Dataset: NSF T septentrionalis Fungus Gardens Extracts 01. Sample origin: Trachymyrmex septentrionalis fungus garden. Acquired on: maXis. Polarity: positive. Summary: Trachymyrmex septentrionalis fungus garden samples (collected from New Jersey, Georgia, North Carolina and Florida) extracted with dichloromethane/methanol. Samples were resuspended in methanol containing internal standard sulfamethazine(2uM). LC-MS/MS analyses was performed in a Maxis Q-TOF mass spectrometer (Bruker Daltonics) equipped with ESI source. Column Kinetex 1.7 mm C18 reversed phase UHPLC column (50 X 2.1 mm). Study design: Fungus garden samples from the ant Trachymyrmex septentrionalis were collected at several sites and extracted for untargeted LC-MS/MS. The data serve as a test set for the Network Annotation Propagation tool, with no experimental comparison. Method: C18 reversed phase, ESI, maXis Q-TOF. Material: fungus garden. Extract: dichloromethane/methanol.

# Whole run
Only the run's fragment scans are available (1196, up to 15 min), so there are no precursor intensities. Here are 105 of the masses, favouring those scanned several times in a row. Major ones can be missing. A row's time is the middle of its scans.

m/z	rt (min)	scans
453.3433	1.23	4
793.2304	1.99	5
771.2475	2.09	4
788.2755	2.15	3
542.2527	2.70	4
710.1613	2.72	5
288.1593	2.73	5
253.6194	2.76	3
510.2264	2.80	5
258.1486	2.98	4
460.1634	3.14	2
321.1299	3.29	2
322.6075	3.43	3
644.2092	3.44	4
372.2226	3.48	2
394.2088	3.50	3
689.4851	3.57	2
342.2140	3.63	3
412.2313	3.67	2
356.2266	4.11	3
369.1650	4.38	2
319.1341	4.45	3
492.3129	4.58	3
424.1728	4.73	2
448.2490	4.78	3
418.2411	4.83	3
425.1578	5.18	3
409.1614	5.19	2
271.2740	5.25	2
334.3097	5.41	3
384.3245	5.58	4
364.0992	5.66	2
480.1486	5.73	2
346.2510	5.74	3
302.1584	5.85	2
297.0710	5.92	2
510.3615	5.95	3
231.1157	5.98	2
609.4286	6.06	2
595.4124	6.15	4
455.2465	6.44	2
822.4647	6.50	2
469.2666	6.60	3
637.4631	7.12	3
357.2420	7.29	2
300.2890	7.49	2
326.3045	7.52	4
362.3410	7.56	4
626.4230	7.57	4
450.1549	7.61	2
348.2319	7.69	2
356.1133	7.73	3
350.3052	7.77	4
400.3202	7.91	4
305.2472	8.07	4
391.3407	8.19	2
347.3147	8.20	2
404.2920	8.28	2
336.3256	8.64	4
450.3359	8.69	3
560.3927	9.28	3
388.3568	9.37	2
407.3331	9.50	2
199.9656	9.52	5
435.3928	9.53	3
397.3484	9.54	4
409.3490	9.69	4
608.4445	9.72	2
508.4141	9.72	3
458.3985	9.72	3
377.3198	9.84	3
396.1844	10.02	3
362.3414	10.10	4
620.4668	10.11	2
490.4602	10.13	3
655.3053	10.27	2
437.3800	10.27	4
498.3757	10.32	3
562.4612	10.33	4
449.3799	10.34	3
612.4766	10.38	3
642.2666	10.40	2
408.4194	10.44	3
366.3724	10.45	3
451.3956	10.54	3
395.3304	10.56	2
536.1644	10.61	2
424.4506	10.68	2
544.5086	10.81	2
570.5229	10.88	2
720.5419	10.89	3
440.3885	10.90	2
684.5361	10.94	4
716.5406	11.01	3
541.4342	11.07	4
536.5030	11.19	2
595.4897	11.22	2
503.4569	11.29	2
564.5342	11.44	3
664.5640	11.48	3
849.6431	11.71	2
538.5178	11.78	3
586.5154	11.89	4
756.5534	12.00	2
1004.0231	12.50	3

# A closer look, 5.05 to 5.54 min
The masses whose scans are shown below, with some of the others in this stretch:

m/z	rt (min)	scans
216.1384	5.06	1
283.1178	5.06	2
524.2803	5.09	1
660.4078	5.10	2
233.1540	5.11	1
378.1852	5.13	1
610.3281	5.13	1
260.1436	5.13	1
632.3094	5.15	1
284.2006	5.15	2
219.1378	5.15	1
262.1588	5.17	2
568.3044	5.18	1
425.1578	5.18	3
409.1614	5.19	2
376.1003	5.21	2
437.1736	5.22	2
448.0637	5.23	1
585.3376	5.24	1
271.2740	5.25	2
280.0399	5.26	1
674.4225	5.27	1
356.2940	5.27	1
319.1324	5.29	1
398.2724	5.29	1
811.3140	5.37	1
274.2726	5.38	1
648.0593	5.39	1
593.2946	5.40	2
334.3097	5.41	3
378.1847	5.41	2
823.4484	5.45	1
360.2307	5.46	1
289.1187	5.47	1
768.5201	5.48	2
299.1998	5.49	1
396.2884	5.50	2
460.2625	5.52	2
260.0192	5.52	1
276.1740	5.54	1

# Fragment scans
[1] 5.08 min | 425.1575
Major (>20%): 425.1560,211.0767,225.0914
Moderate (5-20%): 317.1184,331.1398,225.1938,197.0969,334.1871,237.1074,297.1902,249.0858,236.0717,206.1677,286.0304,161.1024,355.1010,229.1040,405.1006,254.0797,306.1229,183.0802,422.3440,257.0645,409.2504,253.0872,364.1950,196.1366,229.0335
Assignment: Tentative composition C22H26NaO7+. A better scan would help confirm this.

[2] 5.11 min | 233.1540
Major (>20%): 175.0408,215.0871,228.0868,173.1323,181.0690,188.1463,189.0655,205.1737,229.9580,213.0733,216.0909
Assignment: Tentative composition C15H21O2+. Possibly formed in the source.

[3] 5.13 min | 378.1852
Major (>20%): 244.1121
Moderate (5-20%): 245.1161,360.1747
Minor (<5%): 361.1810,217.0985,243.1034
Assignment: C27H24NO+; most likely C27H23NO as [M+H]+. No structure assigned. Estimated probability 0.74.
Assigned peaks:
  244.1121 = C18H14N+
  360.1747 = C27H22N+ (loss of H2O)

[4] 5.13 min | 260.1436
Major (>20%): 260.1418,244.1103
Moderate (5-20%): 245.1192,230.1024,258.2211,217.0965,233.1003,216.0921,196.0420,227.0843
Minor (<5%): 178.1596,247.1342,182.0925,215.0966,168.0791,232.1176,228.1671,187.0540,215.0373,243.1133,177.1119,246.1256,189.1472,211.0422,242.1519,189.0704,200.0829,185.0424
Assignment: The ion is C19H18N+. A better scan would help confirm this.

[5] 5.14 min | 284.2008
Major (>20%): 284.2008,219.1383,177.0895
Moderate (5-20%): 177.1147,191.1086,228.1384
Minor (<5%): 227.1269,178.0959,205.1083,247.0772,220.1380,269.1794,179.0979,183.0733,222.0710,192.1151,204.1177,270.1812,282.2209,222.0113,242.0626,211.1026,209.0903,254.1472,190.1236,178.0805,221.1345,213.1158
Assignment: Tentative composition C19H26NO+.

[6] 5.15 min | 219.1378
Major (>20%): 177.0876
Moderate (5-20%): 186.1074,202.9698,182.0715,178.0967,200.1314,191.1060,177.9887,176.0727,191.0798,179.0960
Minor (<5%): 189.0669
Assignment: The ion is C14H19O2+. A better scan would help confirm this. Some main peaks are unassigned, so the spectrum may be mixed.

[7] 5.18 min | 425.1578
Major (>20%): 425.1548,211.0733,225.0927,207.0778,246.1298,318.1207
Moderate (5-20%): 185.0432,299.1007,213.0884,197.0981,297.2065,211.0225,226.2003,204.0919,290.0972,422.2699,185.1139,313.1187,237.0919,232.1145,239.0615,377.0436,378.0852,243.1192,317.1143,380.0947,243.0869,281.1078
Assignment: Tentative composition C22H26NaO7+. A better scan would help confirm this.

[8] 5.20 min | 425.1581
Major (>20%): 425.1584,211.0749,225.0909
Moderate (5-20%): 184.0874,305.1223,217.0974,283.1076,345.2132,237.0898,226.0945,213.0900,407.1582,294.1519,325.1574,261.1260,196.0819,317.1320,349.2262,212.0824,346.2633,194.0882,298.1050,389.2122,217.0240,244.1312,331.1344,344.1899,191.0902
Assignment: Tentative composition C22H26NaO7+. A better scan would help confirm this.

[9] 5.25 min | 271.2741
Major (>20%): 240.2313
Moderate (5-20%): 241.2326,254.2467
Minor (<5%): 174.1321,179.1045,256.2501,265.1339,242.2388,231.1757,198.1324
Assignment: [M+H]+ of C16H34N2O; a weak lead is N-[3-(methylamino)propyl]dodecanamide, CCCCCCCCCCCC(=O)NCCCNC or something close to it. A better scan would help confirm this. Estimated probability 0.61.
Assigned peaks:
  240.2313 = C15H30NO+ (loss of CH5N)
  254.2467 = C16H32NO+ (loss of NH3)

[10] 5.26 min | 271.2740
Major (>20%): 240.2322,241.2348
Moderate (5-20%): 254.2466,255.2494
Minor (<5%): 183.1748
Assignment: C16H35N2O+; most likely C16H34N2O as [M+H]+. No structure assigned. A better scan would help confirm this. Estimated probability 0.93.
Assigned peaks:
  240.2322 = C15H30NO+ (loss of CH5N)
  254.2466 = C16H32NO+ (loss of NH3)
Candidates for C16H34N2O [M+H]+, with the chance of each:
  N-[3-(methylamino)propyl]dodecanamide, CCCCCCCCCCCC(=O)NCCCNC (27%)
  N-(3-aminopropyl)-N-methyldodecanamide, CCCCCCCCCCCC(=O)N(C)CCCN (6%)
  not listed (67%)

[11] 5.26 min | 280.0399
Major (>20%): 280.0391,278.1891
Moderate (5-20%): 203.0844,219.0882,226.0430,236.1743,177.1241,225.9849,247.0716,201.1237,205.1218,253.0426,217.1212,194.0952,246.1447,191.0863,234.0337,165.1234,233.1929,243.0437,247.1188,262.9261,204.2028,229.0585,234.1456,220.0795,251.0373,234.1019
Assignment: Losses from the precursor: CH2O2 to 234.0337.

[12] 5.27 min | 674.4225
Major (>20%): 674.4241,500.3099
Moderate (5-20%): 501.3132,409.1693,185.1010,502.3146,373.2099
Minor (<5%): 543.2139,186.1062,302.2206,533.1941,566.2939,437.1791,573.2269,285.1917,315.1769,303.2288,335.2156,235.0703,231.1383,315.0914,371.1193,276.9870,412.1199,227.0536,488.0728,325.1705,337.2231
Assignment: Tentative composition C36H61NNaO9+. This ion alone may not settle the call. Estimated probability 0.65.
Assigned peaks:
  231.1383 = C15H19O2+
  303.2288 = C18H32NaO2+
  315.1769 = C14H28NaO6+
  337.2231 = C16H33O7+
  373.2099 = C18H31NO7+•
  409.1693 = C18H28NNaO8+•
  500.3099 = C28H45NaO6+•
  674.4241 = C36H61NNaO9+ (precursor)

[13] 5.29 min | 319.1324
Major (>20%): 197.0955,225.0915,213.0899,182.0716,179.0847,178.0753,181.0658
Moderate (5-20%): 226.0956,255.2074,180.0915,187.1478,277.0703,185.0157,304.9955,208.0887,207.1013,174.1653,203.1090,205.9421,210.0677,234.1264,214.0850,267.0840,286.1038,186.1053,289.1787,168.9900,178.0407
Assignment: Tentative composition C21H19O3+. Estimated probability 0.82.
Assigned peaks:
  179.0847 = C14H11+
  182.0716 = C13H10O+•
  197.0955 = C14H13O+
  213.0899 = C14H13O2+
  225.0915 = C15H13O2+ (loss of C6H6O)
Candidates for C21H18O3 [M+H]+, with the chance of each:
  (2-hydroxy-1,2-diphenylethyl) benzoate, O=C(OC(c1ccccc1)C(O)c1ccccc1)c1ccccc1 (9%)
  4-[(4-hydroxyphenyl)-(4-methylphenyl)methyl]benzoic acid, Cc1ccc(C(c2ccc(O)cc2)c2ccc(C(=O)O)cc2)cc1 (7%)
  1-[4-[bis(4-hydroxyphenyl)methyl]phenyl]ethanone, CC(=O)c1ccc(C(c2ccc(O)cc2)c2ccc(O)cc2)cc1 (7%)
  not listed (77%)

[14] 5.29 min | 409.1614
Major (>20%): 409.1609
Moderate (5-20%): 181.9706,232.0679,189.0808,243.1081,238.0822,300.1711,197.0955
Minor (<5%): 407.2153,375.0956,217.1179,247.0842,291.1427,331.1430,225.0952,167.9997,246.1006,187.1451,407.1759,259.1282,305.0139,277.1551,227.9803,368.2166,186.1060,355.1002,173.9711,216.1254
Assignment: Tentative composition C22H26NaO6+. A better scan would help confirm this.

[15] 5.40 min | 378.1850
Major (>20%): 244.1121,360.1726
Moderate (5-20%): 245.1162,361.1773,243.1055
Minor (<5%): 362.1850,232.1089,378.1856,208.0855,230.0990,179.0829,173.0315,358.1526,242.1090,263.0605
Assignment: Ranked ion formulas (unconfirmed): C19H28N3O3S+ 0.10.

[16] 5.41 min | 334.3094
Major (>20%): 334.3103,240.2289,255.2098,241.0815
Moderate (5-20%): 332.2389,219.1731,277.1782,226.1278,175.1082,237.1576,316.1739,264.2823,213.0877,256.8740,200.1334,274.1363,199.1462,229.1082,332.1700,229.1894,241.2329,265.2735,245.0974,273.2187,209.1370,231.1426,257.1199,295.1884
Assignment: Tentative composition C22H40NO+. Some main peaks are unassigned, so the spectrum may be mixed.

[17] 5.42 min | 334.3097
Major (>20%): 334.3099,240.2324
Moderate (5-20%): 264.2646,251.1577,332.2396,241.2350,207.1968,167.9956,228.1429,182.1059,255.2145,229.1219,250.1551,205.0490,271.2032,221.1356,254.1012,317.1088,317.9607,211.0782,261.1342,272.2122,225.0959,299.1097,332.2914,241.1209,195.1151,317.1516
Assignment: Tentative composition C22H40NO+.

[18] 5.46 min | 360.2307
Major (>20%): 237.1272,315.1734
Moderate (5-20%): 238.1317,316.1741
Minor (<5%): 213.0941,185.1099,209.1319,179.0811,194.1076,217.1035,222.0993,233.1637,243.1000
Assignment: Losses from the precursor: C2H7N to 315.1734. Ranked ion formulas (unconfirmed): C25H30NO+ 0.21; C17H34N3O3S+ 0.14.

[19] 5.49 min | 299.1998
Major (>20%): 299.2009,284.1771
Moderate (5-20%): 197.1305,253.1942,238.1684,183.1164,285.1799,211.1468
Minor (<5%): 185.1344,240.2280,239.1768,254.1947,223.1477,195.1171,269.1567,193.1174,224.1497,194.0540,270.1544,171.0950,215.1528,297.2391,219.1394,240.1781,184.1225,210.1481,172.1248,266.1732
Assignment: The ion is C20H27O2+. A better scan would help confirm this.

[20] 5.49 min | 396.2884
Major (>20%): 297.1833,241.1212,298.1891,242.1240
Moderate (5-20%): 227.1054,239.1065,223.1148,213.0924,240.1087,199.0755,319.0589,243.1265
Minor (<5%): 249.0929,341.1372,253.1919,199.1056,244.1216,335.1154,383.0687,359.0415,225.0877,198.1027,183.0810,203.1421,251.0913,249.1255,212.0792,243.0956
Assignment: The ion is C26H38NO2+. A better scan would help confirm this. Estimated probability 0.92.
Assigned peaks:
  199.0755 = C13H11O2+
  227.1054 = C15H15O2+
  239.1065 = C16H15O2+
  241.1212 = C16H17O2+
  297.1833 = C20H25O2+ (loss of C6H13N)

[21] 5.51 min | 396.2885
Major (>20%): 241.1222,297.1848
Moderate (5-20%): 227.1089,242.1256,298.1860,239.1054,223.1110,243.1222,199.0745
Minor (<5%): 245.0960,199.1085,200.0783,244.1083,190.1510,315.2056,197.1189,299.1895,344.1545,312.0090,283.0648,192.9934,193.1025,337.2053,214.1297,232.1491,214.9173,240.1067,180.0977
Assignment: The ion is C26H38NO2+. A better scan would help confirm this. Estimated probability 0.91.
Assigned peaks:
  199.0745 = C13H11O2+
  223.1110 = C16H15O+
  239.1054 = C16H15O2+
  241.1222 = C16H17O2+
  297.1848 = C20H25O2+ (loss of C6H13N)

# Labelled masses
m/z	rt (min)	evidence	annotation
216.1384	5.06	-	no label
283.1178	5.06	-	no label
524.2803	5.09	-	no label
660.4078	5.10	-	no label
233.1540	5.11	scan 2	tentatively C15H21O2+
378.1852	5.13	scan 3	probably C27H23NO [M+H]+
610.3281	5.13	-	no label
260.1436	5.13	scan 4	probably C19H18N+
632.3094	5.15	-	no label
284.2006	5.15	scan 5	tentatively C19H26NO+
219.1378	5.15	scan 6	probably C14H19O2+ (the spectrum may be mixed)
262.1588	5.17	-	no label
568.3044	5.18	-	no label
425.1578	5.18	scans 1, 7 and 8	tentatively C22H26NaO7+
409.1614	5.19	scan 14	tentatively C22H26NaO6+
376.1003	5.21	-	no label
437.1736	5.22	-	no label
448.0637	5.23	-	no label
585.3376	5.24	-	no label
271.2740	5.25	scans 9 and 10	tentatively N-[3-(methylamino)propyl]dodecanamide or an isomer, C16H34N2O [M+H]+, usually a lab contaminant
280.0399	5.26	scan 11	no label
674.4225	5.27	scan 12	tentatively C36H61NNaO9+
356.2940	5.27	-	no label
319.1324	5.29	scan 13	tentatively C21H19O3+
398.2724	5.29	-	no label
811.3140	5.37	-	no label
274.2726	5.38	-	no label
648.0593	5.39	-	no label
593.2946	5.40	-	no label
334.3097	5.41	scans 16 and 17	tentatively C22H40NO+ (the spectrum may be mixed)
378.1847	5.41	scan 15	no label
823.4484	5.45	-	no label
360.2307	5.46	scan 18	no label
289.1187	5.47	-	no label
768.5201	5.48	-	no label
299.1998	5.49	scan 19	probably C20H27O2+
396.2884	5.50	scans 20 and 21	probably C26H38NO2+
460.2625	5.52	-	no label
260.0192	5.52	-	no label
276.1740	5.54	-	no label